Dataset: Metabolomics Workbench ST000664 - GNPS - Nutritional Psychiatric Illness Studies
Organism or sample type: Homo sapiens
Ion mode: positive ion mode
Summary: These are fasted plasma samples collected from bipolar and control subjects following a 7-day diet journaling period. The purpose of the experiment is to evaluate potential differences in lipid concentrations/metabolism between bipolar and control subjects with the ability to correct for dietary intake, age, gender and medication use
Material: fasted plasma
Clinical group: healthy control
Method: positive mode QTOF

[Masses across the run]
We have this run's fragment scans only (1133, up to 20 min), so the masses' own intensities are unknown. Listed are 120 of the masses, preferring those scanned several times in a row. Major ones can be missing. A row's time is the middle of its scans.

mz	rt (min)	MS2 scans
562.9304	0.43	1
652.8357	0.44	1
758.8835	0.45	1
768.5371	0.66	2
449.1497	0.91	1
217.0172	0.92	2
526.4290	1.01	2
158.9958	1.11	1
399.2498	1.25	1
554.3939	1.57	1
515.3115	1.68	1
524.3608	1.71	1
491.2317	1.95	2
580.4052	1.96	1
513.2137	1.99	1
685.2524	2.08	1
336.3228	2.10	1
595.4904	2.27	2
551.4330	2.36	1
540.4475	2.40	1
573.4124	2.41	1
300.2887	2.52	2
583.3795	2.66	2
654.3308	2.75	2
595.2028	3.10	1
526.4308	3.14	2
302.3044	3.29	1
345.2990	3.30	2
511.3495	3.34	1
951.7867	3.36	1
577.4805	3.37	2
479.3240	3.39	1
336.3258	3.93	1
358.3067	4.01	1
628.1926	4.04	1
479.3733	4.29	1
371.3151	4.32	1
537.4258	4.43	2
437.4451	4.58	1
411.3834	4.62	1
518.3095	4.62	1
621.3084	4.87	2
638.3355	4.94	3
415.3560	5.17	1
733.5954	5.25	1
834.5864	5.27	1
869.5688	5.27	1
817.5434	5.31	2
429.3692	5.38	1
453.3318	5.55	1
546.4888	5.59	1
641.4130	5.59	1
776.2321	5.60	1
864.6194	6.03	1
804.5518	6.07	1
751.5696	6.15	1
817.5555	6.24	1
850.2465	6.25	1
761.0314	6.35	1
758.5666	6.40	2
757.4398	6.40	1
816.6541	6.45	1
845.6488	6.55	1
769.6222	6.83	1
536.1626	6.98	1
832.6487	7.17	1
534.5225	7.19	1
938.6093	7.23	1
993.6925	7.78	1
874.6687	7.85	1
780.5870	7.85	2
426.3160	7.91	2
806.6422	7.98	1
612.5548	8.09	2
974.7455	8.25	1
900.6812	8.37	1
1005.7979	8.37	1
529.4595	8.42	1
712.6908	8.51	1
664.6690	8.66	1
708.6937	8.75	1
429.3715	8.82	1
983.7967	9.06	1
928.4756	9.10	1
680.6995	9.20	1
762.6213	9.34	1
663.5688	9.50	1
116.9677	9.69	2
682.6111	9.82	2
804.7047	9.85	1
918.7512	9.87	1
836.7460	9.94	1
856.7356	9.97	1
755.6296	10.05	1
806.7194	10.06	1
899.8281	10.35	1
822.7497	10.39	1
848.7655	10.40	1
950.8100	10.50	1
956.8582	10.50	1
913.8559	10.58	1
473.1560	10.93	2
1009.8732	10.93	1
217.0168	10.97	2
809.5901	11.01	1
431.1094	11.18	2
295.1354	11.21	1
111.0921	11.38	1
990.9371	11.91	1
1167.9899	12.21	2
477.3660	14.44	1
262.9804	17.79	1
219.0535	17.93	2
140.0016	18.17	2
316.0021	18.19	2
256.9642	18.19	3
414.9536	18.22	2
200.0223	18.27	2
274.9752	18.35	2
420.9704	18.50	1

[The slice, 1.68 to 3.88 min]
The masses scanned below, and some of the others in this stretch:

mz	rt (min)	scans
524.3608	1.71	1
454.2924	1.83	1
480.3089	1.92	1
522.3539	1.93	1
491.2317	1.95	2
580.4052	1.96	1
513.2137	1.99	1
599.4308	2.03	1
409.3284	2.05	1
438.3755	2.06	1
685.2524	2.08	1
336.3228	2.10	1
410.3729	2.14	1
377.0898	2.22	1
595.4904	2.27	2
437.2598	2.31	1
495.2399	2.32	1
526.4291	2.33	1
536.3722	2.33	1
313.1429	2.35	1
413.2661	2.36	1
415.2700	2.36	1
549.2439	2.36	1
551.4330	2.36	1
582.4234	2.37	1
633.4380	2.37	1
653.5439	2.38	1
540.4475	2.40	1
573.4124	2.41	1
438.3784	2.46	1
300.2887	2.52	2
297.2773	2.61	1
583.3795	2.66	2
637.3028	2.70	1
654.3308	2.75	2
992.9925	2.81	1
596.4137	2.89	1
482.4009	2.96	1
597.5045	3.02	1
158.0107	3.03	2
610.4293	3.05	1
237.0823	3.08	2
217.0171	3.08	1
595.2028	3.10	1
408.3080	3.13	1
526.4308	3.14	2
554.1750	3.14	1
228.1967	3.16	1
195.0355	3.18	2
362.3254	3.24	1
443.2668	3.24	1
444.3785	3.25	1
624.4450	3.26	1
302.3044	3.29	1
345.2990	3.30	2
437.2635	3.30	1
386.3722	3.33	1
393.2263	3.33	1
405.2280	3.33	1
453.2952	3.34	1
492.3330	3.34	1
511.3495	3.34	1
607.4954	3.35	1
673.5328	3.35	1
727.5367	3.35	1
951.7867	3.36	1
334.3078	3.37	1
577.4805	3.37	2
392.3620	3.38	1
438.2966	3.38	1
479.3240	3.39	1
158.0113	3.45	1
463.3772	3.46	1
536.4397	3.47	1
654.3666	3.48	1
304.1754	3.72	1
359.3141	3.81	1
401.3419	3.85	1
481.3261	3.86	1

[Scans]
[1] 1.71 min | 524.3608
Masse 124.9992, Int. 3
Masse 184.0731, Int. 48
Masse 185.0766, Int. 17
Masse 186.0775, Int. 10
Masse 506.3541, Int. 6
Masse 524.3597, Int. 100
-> Composition C26H53NO7P+; not identified further. Class: Glycerophospholipids. What was isolated is the M+2 isotope of that ion.

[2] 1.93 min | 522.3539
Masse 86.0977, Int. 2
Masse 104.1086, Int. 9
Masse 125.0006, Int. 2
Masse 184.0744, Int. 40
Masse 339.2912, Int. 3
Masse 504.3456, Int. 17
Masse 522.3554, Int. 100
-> LPC 18:1, C26H52NO7P, [M+H]+; lysophosphatidylcholine by its class-specific fragments. The chain is known only by its carbons and double bonds.
Annotated peaks:
  125.0006 C2H6O4P+
  184.0744 C5H15NO4P+
  339.2912 C21H39O3+
  504.3456 C26H51NO6P+ loss of H2O
  522.3554 precursor

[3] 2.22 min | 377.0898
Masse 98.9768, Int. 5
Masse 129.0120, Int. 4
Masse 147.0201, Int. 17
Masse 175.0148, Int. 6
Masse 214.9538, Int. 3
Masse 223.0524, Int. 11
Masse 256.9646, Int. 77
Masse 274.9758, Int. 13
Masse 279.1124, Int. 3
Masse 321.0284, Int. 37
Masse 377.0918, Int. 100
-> Reads as iron adduct ion (FeC17H23NO5+).

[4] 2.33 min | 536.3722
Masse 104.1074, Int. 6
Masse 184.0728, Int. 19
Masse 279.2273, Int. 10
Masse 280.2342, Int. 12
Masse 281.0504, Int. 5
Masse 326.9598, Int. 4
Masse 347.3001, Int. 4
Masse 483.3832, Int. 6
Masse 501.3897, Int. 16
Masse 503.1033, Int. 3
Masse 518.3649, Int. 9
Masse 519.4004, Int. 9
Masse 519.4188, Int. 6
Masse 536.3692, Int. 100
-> Mass differences fit H2O to 518.3649. Fragments with one fitting formula: 104.1074 C5H14NO+. Often a marker: 104.1074 (choline); isomers are possible. Formula: undetermined. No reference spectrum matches.

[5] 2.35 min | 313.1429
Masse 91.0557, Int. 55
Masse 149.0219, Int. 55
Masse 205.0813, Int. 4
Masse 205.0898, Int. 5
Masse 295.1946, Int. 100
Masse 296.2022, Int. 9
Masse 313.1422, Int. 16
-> Best ion formula, uncertain: C19H21O4+. A better scan would help confirm this.

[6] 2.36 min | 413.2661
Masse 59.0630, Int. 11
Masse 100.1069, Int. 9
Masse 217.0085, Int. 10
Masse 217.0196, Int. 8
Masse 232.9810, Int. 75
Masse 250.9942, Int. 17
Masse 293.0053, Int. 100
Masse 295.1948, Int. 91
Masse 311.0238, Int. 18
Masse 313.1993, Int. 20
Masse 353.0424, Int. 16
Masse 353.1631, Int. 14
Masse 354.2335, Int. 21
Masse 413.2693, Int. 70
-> Composition C24H38NaO4+; not identified further. Much of the strong signal is not assigned to this ion.

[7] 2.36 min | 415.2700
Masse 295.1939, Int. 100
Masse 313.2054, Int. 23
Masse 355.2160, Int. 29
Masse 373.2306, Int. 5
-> Tentative formulas, best first: C21H40N2O4P+ 0.11. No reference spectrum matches.

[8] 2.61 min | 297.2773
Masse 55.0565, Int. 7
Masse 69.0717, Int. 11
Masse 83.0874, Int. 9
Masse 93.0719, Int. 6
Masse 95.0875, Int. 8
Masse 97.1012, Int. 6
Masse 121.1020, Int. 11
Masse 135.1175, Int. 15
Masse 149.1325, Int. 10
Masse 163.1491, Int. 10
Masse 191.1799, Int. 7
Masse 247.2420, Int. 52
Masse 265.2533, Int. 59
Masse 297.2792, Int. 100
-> Likely formula C19H36O2 ([M+H]+, ion C19H37O2+).
Annotated peaks:
  97.1012 C7H13+
  121.1020 C9H13+
  135.1175 C10H15+
  149.1325 C11H17+
  163.1491 C12H19+
  247.2420 C18H31+
  265.2533 C18H33O+ loss of CH4O
  297.2792 precursor

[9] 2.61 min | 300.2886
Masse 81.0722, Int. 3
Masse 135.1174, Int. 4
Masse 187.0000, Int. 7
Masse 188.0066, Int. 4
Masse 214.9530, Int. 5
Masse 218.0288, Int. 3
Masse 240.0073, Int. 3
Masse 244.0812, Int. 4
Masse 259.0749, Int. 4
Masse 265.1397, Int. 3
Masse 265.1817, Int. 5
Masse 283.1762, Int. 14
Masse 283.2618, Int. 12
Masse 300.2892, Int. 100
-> Best ion formula, uncertain: C18H38NO2+.

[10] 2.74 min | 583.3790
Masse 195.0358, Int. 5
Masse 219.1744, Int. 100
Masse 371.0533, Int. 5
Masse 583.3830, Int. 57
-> Best ion formula, uncertain: C33H51N4O5+.
Candidates for C33H47N3O5 [M+NH4]+, with the chance of each:
  CC(C)(C)c1cc(Cn2c(=O)[nH]c(=O)n(Cc3cc(C(C)(C)C)c(O)c(C(C)(C)C)c3)c2=O)cc(C(C)(C)C)c1O (0.46)
  something else (0.54)
Annotated peaks:
  219.1744 C15H23O+
  583.3830 precursor

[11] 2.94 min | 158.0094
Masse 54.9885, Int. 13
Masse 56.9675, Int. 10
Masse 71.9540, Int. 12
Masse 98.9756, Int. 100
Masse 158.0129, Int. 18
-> Likely inorganic or metal-containing ion.

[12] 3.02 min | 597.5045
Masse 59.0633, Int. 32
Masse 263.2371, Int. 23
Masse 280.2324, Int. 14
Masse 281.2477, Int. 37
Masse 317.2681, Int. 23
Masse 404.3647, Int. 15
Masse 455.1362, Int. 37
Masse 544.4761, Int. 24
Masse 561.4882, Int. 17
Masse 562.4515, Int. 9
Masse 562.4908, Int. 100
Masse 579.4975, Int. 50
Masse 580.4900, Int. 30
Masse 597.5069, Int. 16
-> Best ion formula, uncertain: C36H69O6+. A better scan would help confirm this.

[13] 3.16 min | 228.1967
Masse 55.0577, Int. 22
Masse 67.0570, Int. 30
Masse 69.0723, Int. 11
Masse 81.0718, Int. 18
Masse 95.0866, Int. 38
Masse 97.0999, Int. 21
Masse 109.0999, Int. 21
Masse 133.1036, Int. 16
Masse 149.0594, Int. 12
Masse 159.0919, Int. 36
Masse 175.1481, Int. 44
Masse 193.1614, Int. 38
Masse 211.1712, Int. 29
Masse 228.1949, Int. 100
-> Mass differences fit NH3 to 211.1712, H2O + NH3 to 193.1614. Fragments with one fitting formula: 95.0866 C7H11+. Formula: undetermined. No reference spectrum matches.

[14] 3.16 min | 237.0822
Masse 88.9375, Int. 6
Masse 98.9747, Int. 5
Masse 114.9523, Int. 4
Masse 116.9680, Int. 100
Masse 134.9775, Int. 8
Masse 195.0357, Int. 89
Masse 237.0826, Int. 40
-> Likely inorganic or metal-containing ion.

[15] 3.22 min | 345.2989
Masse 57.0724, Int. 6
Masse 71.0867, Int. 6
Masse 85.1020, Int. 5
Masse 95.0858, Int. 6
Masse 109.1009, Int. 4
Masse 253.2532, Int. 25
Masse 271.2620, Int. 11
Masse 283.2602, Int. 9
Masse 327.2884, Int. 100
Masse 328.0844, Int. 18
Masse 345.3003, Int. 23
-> Tentatively the lipid MG 17:0 (C20H40O4, [M+H]+).
Annotated peaks:
  85.1020 C6H13+
  95.0858 C7H11+
  109.1009 C8H13+
  253.2532 C17H33O+ loss of C3H8O3
  327.2884 C20H39O3+ loss of H2O
  345.3003 precursor

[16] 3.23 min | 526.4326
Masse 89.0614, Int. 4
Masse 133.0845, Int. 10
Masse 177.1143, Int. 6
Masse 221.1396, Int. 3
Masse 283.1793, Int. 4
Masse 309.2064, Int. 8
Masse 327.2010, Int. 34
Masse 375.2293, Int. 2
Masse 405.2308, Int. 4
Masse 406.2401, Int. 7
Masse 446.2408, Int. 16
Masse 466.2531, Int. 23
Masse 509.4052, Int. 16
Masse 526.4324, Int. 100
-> Likely formula C27H56O8 ([M+NH4]+, ion C27H60NO8+).

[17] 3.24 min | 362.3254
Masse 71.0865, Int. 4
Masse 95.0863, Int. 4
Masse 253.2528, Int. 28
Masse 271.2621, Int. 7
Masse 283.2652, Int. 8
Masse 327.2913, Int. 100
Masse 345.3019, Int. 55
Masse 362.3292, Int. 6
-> Appears at about the same time as scan 15, and the two masses fit one molecule, C20H40O4, as [M+H]+ there and [M+NH4]+ here. Likely the lipid MG 17:0 (C20H40O4, [M+NH4]+).
Annotated peaks:
  71.0865 C5H11+
  95.0863 C7H11+
  253.2528 C17H33O+
  271.2621 C17H35O2+ loss of C3H9NO2
  283.2652 C18H35O2+
  327.2913 C20H39O3+ loss of H2O + NH3
  345.3019 C20H41O4+ loss of NH3
  362.3292 precursor

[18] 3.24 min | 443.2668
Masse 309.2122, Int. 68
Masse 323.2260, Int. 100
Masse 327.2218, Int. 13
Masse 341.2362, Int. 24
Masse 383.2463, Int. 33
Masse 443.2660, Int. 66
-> Tentative formulas, best first: C21H39N4O4S+ 0.12. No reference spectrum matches.

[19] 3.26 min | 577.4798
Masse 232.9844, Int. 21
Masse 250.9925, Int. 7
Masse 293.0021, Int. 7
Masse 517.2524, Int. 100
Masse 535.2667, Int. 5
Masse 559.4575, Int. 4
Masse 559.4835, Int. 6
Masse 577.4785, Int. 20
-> Best ion formula, uncertain: C36H65O5+. A better scan would help confirm this. Much of the strong signal is not assigned to this ion.

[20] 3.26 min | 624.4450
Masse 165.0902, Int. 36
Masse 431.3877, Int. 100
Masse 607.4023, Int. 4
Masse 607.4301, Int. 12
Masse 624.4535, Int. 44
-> Likely formula C35H58O8 ([M+NH4]+, ion C35H62NO8+). Class: Prenol lipids. A better scan would help confirm this.
Candidates for C35H58O8 [M+NH4]+, with the chance of each:
  Cc1c(C)c2c(c(C)c1OC1OC(C(=O)O)C(O)C(O)C1O)CCC(C)(CCCC(C)CCCC(C)CCCC(C)C)O2 (in silico) (0.19)
  something else (0.81)
Annotated peaks:
  431.3877 C29H51O2+
  624.4535 precursor

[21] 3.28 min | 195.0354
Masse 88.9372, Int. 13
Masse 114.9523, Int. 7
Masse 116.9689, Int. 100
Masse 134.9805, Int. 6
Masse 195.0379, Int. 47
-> Likely inorganic or metal-containing ion.

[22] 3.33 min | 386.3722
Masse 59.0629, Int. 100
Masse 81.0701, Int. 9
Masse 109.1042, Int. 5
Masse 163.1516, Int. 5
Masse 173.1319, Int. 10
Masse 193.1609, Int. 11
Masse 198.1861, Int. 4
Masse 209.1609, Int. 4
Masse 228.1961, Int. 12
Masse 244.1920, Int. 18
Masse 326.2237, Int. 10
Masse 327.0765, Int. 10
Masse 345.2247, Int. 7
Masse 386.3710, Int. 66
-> Fragments with one fitting formula: 173.1319 C13H17+, 81.0701 C6H9+. Formula: undetermined. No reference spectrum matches.

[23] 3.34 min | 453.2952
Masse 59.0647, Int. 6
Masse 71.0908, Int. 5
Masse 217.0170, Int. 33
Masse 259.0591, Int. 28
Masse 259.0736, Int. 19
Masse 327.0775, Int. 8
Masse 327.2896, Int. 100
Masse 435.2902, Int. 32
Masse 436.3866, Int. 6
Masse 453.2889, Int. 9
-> Likely formula C22H45O7P ([M+H]+, ion C22H46O7P+). A better scan would help confirm this.
Candidates for C22H45O7P [M+H]+, with the chance of each:
  CCCCCCCCCCCCCCCCC(=O)OCC(O)COP(=O)(OC)OC (in silico) (0.11)
  something else (0.89)
Annotated peaks:
  327.2896 C20H39O3+
  435.2902 C22H44O6P+ loss of H2O

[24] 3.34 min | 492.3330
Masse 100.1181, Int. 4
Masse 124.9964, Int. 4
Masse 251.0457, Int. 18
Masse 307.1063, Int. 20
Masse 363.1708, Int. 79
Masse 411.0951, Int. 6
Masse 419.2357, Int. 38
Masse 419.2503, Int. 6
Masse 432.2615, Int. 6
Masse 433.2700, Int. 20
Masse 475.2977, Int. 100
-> Tentative formulas, best first: C25H50NO6S+ 0.11. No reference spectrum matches.

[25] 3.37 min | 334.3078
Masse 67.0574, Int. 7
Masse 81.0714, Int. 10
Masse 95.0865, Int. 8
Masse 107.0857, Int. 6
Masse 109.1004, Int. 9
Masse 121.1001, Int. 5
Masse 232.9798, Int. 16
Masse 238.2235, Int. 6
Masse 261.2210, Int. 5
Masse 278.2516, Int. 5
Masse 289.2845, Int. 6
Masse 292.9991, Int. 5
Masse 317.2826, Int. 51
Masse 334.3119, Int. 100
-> Composition C22H40NO+; not identified further. A better scan would help confirm this.

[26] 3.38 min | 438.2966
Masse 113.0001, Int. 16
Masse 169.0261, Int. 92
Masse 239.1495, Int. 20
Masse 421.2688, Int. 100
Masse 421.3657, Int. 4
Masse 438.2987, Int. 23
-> Best ion formula, uncertain: C21H45NO6P+. The call may need more than this one scan.

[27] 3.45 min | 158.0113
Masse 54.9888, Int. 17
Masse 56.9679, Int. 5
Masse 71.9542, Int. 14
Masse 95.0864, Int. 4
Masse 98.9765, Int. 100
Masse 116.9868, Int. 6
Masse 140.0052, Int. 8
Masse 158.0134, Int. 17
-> Likely inorganic or metal-containing ion.

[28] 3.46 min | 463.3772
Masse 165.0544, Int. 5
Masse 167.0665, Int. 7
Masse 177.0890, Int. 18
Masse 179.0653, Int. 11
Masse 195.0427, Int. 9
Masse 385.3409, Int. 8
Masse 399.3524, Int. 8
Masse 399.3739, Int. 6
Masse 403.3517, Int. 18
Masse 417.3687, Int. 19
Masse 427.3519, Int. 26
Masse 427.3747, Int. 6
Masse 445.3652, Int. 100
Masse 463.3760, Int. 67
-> Best ion formula, uncertain: C29H51O4+. A better scan would help confirm this.

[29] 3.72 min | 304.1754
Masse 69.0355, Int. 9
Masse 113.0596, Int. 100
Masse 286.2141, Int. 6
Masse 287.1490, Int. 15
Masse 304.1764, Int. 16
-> Tentative formulas, best first: C14H26NO6+ 0.40. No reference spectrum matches.

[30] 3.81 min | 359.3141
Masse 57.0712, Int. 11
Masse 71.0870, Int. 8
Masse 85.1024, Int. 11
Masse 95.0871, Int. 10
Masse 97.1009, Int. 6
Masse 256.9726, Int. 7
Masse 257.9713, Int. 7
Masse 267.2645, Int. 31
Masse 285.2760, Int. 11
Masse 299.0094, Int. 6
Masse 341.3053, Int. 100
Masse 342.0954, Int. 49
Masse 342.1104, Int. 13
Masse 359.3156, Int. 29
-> Best ion formula, uncertain: C21H43O4+. A better scan would help confirm this.

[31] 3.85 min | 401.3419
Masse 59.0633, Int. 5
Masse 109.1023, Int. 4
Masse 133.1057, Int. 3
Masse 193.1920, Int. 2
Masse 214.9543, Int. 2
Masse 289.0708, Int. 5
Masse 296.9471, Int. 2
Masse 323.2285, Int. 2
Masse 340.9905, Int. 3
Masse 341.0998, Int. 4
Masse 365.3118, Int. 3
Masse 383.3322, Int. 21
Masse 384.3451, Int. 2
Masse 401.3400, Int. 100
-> Composition C27H45O2+; not identified further. A better scan would help confirm this.

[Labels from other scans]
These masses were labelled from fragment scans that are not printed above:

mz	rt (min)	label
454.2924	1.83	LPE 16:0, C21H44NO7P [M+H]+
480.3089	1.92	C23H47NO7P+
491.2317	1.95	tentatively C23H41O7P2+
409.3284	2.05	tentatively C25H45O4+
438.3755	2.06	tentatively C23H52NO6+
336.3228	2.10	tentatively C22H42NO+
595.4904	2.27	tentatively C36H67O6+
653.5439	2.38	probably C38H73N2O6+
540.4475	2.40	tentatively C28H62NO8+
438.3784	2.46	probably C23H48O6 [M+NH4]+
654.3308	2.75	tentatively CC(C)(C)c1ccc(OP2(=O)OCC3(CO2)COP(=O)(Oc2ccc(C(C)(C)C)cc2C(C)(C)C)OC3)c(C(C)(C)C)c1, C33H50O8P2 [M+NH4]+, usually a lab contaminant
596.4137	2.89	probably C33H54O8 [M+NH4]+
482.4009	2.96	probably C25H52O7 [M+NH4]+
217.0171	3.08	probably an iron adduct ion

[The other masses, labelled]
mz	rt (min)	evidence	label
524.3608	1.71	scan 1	perhaps an isotope peak of C26H53NO7P+
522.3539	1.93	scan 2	LPC 18:1, C26H52NO7P [M+H]+
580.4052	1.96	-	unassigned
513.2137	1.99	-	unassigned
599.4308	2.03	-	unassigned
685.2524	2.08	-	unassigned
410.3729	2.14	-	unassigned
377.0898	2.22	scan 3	probably an iron adduct ion
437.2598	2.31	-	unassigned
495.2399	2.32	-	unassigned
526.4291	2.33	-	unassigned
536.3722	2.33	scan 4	unassigned
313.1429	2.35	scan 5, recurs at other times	tentatively C19H21O4+ (perhaps background, or a peak's tail)
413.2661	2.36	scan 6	probably C24H38NaO4+ (the spectrum may be mixed)
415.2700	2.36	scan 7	unassigned
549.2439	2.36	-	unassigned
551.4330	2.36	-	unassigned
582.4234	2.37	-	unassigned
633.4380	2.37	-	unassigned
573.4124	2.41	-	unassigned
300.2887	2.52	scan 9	tentatively C18H38NO2+
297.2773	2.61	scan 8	probably C19H36O2 [M+H]+
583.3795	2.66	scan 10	tentatively C33H51N4O5+
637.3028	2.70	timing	probably [M+H]+ of the molecule that gives 654.3308 (C33H50O8P2), usually a lab contaminant
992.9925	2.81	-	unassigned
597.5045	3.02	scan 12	tentatively C36H69O6+
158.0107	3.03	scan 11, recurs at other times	probably an inorganic or metal-containing ion (perhaps background, or a peak's tail)
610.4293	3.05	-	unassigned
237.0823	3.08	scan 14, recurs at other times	probably an inorganic or metal-containing ion (perhaps background, or a peak's tail)
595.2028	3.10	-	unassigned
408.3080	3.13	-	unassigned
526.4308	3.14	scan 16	probably C27H56O8 [M+NH4]+
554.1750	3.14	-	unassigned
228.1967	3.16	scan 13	unassigned
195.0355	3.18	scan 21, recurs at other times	probably an inorganic or metal-containing ion (perhaps background, or a peak's tail)
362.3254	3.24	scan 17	likely MG 17:0, C20H40O4 [M+NH4]+
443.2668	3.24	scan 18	unassigned
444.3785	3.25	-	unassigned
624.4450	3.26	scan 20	probably C35H58O8 [M+NH4]+
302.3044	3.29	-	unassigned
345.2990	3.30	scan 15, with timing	probably [M+H]+ of the molecule that gives 362.3254 (likely MG 17:0)
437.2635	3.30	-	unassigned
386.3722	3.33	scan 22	unassigned
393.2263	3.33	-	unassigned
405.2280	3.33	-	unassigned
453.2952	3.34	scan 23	probably C22H45O7P [M+H]+
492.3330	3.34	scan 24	unassigned
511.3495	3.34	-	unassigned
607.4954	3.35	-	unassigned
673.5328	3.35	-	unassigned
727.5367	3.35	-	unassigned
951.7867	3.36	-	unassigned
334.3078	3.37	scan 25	probably C22H40NO+
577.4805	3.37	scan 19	tentatively C36H65O5+ (the spectrum may be mixed)
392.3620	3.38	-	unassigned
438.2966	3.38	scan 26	tentatively C21H45NO6P+
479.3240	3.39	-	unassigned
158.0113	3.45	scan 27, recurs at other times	probably an inorganic or metal-containing ion (perhaps background, or a peak's tail)
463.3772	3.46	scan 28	tentatively C29H51O4+
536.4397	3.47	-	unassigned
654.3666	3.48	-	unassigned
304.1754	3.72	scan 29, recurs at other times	unassigned (perhaps background, or a peak's tail)
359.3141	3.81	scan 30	tentatively C21H43O4+
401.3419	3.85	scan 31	probably C27H45O2+
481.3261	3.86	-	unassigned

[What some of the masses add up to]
- At 2.75 min, 2 masses probably come from one molecule, tentatively CC(C)(C)c1ccc(OP2(=O)OCC3(CO2)COP(=O)(Oc2ccc(C(C)(C)C)cc2C(C)(C)C)OC3)c(C(C)(C)C)c1 (C33H50O8P2), usually a lab contaminant: 654.3308 [M+NH4]+ and 637.3028 [M+H]+.
- At 3.24 min, 2 masses probably come from one molecule, likely MG 17:0 (C20H40O4): 362.3254 [M+NH4]+ and 345.2990 [M+H]+.